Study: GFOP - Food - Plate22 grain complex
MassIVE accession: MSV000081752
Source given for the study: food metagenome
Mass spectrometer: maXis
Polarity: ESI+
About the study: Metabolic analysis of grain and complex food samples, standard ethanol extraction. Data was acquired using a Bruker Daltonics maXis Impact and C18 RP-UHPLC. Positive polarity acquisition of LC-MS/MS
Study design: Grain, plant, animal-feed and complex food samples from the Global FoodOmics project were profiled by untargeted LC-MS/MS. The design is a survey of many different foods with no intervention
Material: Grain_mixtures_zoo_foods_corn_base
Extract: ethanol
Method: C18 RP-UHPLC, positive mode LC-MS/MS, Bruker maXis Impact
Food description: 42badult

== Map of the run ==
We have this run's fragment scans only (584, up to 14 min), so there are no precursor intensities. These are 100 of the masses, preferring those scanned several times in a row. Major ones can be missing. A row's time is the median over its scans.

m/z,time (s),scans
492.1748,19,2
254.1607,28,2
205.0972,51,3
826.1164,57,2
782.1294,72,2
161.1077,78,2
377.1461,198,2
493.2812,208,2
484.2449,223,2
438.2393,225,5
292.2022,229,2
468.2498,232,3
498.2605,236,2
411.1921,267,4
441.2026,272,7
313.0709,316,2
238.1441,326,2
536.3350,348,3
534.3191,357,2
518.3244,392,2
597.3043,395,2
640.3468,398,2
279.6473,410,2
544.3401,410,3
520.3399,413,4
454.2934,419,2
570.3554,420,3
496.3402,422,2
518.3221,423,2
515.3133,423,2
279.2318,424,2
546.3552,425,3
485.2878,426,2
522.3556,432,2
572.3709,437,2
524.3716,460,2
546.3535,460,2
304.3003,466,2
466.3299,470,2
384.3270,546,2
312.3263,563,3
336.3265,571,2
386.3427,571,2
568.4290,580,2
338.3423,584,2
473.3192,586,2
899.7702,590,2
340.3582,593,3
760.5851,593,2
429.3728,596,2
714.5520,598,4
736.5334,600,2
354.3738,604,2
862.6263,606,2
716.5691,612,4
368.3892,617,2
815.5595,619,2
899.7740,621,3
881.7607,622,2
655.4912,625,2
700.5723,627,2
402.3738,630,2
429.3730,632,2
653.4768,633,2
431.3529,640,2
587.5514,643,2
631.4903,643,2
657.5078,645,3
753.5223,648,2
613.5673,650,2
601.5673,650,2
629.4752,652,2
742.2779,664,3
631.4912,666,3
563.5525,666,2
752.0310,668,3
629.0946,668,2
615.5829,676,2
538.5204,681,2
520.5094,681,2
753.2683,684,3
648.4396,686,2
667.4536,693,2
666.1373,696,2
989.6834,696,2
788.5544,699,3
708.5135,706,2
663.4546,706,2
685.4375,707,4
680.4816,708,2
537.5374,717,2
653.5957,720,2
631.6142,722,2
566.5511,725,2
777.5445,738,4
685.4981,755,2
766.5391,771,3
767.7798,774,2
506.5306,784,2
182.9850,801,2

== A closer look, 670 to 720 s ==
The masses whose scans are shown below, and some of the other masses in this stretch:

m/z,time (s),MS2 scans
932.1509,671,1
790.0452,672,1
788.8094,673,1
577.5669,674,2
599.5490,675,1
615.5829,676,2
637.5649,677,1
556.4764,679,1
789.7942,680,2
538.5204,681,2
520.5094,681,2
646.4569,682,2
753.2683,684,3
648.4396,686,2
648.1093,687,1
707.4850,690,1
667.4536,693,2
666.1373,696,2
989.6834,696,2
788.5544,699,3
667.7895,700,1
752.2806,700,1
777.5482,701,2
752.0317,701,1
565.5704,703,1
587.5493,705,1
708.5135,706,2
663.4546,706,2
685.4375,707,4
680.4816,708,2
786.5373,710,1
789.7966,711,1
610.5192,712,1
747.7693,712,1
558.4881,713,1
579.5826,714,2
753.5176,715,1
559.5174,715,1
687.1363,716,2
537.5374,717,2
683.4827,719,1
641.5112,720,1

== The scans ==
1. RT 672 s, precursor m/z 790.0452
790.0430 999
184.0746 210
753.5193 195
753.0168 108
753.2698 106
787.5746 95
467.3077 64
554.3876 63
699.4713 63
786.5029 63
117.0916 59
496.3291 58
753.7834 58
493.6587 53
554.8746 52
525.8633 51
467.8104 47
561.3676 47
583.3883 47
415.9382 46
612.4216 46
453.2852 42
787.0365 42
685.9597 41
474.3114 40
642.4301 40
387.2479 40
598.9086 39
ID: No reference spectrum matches. No confident formula. By mass alone: 117.0916 C6H13O2+.

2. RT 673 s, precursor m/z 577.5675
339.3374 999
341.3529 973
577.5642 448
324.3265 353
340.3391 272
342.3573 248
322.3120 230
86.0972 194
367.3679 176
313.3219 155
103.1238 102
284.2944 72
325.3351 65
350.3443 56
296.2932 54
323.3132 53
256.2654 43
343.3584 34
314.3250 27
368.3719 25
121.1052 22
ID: Ion C37H73N2O2+, likely [M+H]+ of C37H72N2O2; structure open. Confidence 0.77.
Chance of each structure for C37H72N2O2 [M+H]+:
21% CCCCCCC=CCCCCCCCC(=O)NCCCCCNC(=O)CCCCCCCCCCCCCCC (in silico)
79% other
Annotated peaks:
577.5642 C37H73N2O2+ (precursor)
367.3679 C23H47N2O+
341.3529 C21H45N2O+
339.3374 C21H43N2O+
324.3265 C21H42NO+
322.3120 C21H40NO+
313.3219 C19H41N2O+
284.2944 C18H38NO+
103.1238 C5H15N2+
86.0972 C5H12N+

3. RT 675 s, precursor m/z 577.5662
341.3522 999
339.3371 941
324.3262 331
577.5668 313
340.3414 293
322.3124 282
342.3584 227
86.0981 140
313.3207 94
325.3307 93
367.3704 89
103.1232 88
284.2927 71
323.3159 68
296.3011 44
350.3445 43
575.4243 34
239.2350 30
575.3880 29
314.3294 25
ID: Ion C37H73N2O2+, likely [M+H]+ of C37H72N2O2; structure open. Confidence 0.77.
Chance of each structure for C37H72N2O2 [M+H]+:
21% CCCCCCC=CCCCCCCCC(=O)NCCCCCNC(=O)CCCCCCCCCCCCCCC (in silico)
79% other
Annotated peaks:
577.5668 C37H73N2O2+ (precursor)
367.3704 C23H47N2O+
341.3522 C21H45N2O+
339.3371 C21H43N2O+
324.3262 C21H42NO+
103.1232 C5H15N2+

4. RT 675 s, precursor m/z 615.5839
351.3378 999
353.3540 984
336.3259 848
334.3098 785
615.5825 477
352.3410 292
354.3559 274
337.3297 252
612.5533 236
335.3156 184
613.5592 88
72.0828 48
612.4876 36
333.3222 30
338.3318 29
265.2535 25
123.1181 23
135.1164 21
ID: Ion C40H75N2O2+, likely [M+H]+ of C40H74N2O2; structure open. Confidence 0.96.
Chance of each structure for C40H74N2O2 [M+H]+:
18% CCCCCC=CCC=CCCCCCCCC(=O)NCCCCNC(=O)CCCCCCCC=CCCCCCCCC (in silico)
5% CCCCCC=CCC=CCCCCCCCC(=O)NCC(C)CNC(=O)CCCCCCCC=CCCCCCCCC (in silico)
77% other
Annotated peaks:
615.5825 C40H75N2O2+ (precursor)
353.3540 C22H45N2O+
351.3378 C22H43N2O+
336.3259 C22H42NO+

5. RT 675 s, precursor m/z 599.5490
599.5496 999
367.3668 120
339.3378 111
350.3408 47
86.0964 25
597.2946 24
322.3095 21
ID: Elutes with scan 2, and together they fit one molecule, C37H72N2O2, as [M+H]+ there and [M+Na]+ here. So this ion is probably C37H72N2NaO2+.
Annotated peaks:
599.5496 C37H72N2NaO2+ (precursor)
350.3408 C21H45NNaO+
339.3378 C21H43N2O+
322.3095 C19H41NNaO+
86.0964 C5H12N+

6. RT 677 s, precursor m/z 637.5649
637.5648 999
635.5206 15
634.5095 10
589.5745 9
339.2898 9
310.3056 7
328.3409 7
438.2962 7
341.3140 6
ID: Comes out with scan 4, and the two masses fit one molecule, C40H74N2O2, as [M+H]+ there and [M+Na]+ here. That would make the ion C40H74N2NaO2+.

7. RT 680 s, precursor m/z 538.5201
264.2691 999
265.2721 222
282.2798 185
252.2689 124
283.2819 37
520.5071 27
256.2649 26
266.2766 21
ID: Cer 18:1;O2/16:0, C34H67NO3, [M+H]+; ceramide by its class-specific fragments. Double-bond positions are not determined.
Annotated peaks:
282.2798 C18H36NO+
264.2691 C18H34N+
252.2689 C17H34N+

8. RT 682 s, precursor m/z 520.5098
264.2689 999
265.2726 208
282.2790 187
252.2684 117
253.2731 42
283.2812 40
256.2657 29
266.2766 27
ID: Appears at about the same time as scan 7, and together they fit one molecule, C34H67NO3, as [M+H]+ there and [M+H-H2O]+ here. ceramide; Cer 18:1;O2/16:0; C34H67NO3; [M+H-H2O]+. Double-bond positions are not determined.
Annotated peaks:
282.2790 C18H36NO+
264.2689 C18H34N+
252.2684 C17H34N+

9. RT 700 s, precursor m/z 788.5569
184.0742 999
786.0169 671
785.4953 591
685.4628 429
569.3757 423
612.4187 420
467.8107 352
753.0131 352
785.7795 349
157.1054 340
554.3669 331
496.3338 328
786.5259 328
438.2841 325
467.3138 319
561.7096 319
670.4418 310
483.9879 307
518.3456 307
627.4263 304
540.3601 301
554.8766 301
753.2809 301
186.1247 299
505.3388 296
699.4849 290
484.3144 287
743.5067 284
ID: ether phosphatidylcholine; PC O-38:8; C46H78NO7P; [M+H]+. Sum composition; the individual chains are not resolved.
Annotated peaks:
612.4187 C37H59NO4P+
569.3757 C35H54O4P+
540.3601 C33H51NO3P+
467.3138 C23H48O7P+
184.0742 C5H15NO4P+

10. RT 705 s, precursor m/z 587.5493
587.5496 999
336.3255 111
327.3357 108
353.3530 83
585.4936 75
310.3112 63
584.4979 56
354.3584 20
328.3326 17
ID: Best ion formula, uncertain: C36H72N2NaO2+. This ion alone may not settle the call.

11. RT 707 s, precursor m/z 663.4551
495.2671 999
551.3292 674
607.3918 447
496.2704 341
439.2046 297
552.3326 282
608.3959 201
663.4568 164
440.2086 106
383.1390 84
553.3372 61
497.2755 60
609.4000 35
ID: Putatively Tris(2,4-di-tert-butylphenyl)phosphate (C42H63O4P, [M+H]+): CC(C)(C)c1ccc(OP(=O)(Oc2ccc(C(C)(C)C)cc2C(C)(C)C)Oc2ccc(C(C)(C)C)cc2C(C)(C)C)c(C(C)(C)C)c1 Stereochemistry is not determined.
Annotated peaks:
663.4568 C42H64O4P+ (precursor)
607.3918 C38H56O4P+ (loss of C4H8)
551.3292 C34H48O4P+
495.2671 C30H40O4P+
439.2046 C26H32O4P+

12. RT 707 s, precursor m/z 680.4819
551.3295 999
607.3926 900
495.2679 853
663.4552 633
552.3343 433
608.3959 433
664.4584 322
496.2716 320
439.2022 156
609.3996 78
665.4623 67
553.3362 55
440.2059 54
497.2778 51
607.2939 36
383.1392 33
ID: Comes out with scan 11, and together they fit one molecule, C42H63O4P, as [M+H]+ there and [M+NH4]+ here. [M+NH4]+ of C42H63O4P, probably Tris(2,4-di-tert-butylphenyl)phosphate, CC(C)(C)c1ccc(OP(=O)(Oc2ccc(C(C)(C)C)cc2C(C)(C)C)Oc2ccc(C(C)(C)C)cc2C(C)(C)C)c(C(C)(C)C)c1. Confidence 0.80.
Chance of each structure for C42H63O4P [M+NH4]+:
80% Tris(2,4-di-tert-butylphenyl)phosphate, CC(C)(C)c1ccc(OP(=O)(Oc2ccc(C(C)(C)C)cc2C(C)(C)C)Oc2ccc(C(C)(C)C)cc2C(C)(C)C)c(C(C)(C)C)c1
20% other
Annotated peaks:
663.4552 C42H64O4P+ (loss of NH3)
607.3926 C38H56O4P+ (loss of C4H11N)
551.3295 C34H48O4P+
495.2679 C30H40O4P+

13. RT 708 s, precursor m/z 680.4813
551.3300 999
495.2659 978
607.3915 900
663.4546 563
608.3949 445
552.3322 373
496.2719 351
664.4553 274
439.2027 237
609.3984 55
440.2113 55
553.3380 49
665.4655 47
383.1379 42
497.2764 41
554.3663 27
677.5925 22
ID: Comes out with scan 11, and together they fit one molecule, C42H63O4P, as [M+H]+ there and [M+NH4]+ here. [M+NH4]+ of C42H63O4P, probably Tris(2,4-di-tert-butylphenyl)phosphate, CC(C)(C)c1ccc(OP(=O)(Oc2ccc(C(C)(C)C)cc2C(C)(C)C)Oc2ccc(C(C)(C)C)cc2C(C)(C)C)c(C(C)(C)C)c1. Confidence 0.80.
Chance of each structure for C42H63O4P [M+NH4]+:
80% Tris(2,4-di-tert-butylphenyl)phosphate, CC(C)(C)c1ccc(OP(=O)(Oc2ccc(C(C)(C)C)cc2C(C)(C)C)Oc2ccc(C(C)(C)C)cc2C(C)(C)C)c(C(C)(C)C)c1
20% other
Annotated peaks:
663.4546 C42H64O4P+ (loss of NH3)
607.3915 C38H56O4P+ (loss of C4H11N)
551.3300 C34H48O4P+
495.2659 C30H40O4P+
439.2027 C26H32O4P+

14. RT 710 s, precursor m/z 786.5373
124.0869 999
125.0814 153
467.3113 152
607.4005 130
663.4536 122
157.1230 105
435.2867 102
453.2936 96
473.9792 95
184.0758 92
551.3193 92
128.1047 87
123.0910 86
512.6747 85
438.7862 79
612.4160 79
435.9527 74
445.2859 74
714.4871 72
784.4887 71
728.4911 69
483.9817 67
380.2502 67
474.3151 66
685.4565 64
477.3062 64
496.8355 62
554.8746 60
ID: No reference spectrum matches. No confident formula. By mass alone: 157.1230 C9H17O2+, 124.0869 C6H10N3+.

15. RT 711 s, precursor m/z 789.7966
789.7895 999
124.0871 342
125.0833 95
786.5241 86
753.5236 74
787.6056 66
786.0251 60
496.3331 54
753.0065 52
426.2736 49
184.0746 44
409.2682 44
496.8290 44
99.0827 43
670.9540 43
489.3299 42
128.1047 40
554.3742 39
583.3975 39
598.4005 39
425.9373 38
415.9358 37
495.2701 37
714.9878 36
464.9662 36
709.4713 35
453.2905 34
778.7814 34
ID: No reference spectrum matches. No confident formula. By mass alone: 124.0871 C6H10N3+.

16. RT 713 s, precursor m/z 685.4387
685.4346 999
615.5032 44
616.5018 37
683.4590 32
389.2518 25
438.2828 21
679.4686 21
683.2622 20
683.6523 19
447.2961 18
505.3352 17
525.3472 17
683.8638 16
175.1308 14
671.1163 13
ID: Comes out with scan 11, and the two masses fit one molecule, C42H63O4P, as [M+H]+ there and [M+Na]+ here. From this scan alone: Best ion formula, uncertain: C37H67O7P2+. This scan alone may not settle the call.

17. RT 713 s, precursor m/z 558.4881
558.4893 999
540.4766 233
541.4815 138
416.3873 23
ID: Composition C36H64NO3+; not identified further. This scan alone may not settle the call. Confidence 0.96.
Annotated peaks:
558.4893 C36H64NO3+ (precursor)
540.4766 C36H62NO2+ (loss of H2O)

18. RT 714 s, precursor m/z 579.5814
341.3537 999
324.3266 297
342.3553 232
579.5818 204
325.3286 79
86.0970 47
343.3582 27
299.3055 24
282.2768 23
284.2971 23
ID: Ion C37H75N2O2+, likely [M+H]+ of C37H74N2O2; structure open. Confidence 0.97.
Chance of each structure for C37H74N2O2 [M+H]+:
19% CCCCCCCCCCCCCCCC(=O)NCCCCCNC(=O)CCCCCCCCCCCCCCC (in silico)
81% other
Annotated peaks:
579.5818 C37H75N2O2+ (precursor)
341.3537 C21H45N2O+
324.3266 C21H42NO+
86.0970 C5H12N+

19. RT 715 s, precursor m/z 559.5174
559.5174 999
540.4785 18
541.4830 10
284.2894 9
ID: Composition C34H68N2NaO2+; not identified further. This ion alone may not settle the call.

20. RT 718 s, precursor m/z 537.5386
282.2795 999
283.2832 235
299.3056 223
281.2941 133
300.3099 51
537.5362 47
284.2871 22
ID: Tentatively N-[2-(hexadecanoylamino)ethyl]hexadecanamide, CCCCCCCCCCCCCCCC(=O)NCCNC(=O)CCCCCCCCCCCCCCC or a related isomer (C34H68N2O2, [M+H]+). Confidence 0.68. Class: Fatty Acyls.
Annotated peaks:
537.5362 C34H69N2O2+ (precursor)
299.3056 C18H39N2O+
282.2795 C18H36NO+

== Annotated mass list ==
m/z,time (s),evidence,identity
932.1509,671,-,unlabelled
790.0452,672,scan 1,unlabelled
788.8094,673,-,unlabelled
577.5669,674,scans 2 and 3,probably C37H72N2O2 [M+H]+
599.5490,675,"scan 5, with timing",probably [M+Na]+ of the molecule that gives 577.5669 (C37H72N2O2)
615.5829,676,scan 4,probably C40H74N2O2 [M+H]+
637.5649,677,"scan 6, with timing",probably [M+Na]+ of the molecule that gives 615.5829 (C40H74N2O2)
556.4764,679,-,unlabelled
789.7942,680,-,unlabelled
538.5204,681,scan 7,"Cer 18:1;O2/16:0, C34H67NO3 [M+H]+"
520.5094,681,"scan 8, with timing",probably [M+H-H2O]+ of the molecule that gives 538.5204 (Cer 18:1;O2/16:0)
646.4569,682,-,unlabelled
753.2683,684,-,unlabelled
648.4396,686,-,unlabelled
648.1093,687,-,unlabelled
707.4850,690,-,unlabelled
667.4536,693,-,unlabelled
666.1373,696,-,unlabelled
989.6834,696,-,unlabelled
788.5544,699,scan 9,"PC O-38:8, C46H78NO7P [M+H]+"
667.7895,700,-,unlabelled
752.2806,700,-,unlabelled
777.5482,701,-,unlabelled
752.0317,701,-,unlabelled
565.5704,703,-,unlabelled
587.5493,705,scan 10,tentatively C36H72N2NaO2+
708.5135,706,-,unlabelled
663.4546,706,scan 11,"putatively Tris(2,4-di-tert-butylphenyl)phosphate, C42H63O4P [M+H]+, usually a lab contaminant"
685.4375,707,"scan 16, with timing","tentatively C37H67O7P2+, though it may just be [M+Na]+ of the molecule that gives 663.4546 (putatively Tris(2,4-di-tert-butylphenyl)phosphate), usually a lab contaminant"
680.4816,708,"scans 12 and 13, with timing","probably [M+NH4]+ of the molecule that gives 663.4546 (putatively Tris(2,4-di-tert-butylphenyl)phosphate), usually a lab contaminant"
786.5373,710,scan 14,unlabelled
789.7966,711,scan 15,unlabelled
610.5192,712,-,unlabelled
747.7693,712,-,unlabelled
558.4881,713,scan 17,probably C36H64NO3+
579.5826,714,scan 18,probably C37H74N2O2 [M+H]+
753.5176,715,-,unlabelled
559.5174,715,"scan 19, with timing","probably [M+Na]+ of the molecule that gives 537.5374 (tentatively N-[2-(hexadecanoylamino)ethyl]hexadecanamide or an isomer), usually a lab contaminant"
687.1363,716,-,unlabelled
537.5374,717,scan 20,"tentatively N-[2-(hexadecanoylamino)ethyl]hexadecanamide or an isomer, C34H68N2O2 [M+H]+, usually a lab contaminant"
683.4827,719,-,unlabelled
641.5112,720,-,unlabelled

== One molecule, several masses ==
- At 674 s, 2 masses probably come from one molecule, C37H72N2O2: 577.5669 [M+H]+ and 599.5490 [M+Na]+.
- At 676 s, 2 masses probably come from one molecule, C40H74N2O2: 615.5829 [M+H]+ and 637.5649 [M+Na]+.
- At 681 s, 2 masses probably come from one molecule, Cer 18:1;O2/16:0 (C34H67NO3): 538.5204 [M+H]+ and 520.5094 [M+H-H2O]+.
- At 706 s, 2 masses probably come from one molecule, putatively Tris(2,4-di-tert-butylphenyl)phosphate (C42H63O4P), usually a lab contaminant: 663.4546 [M+H]+ and 680.4816 [M+NH4]+.
- At 717 s, 2 masses probably come from one molecule, tentatively N-[2-(hexadecanoylamino)ethyl]hexadecanamide or an isomer (C34H68N2O2), usually a lab contaminant: 537.5374 [M+H]+ and 559.5174 [M+Na]+.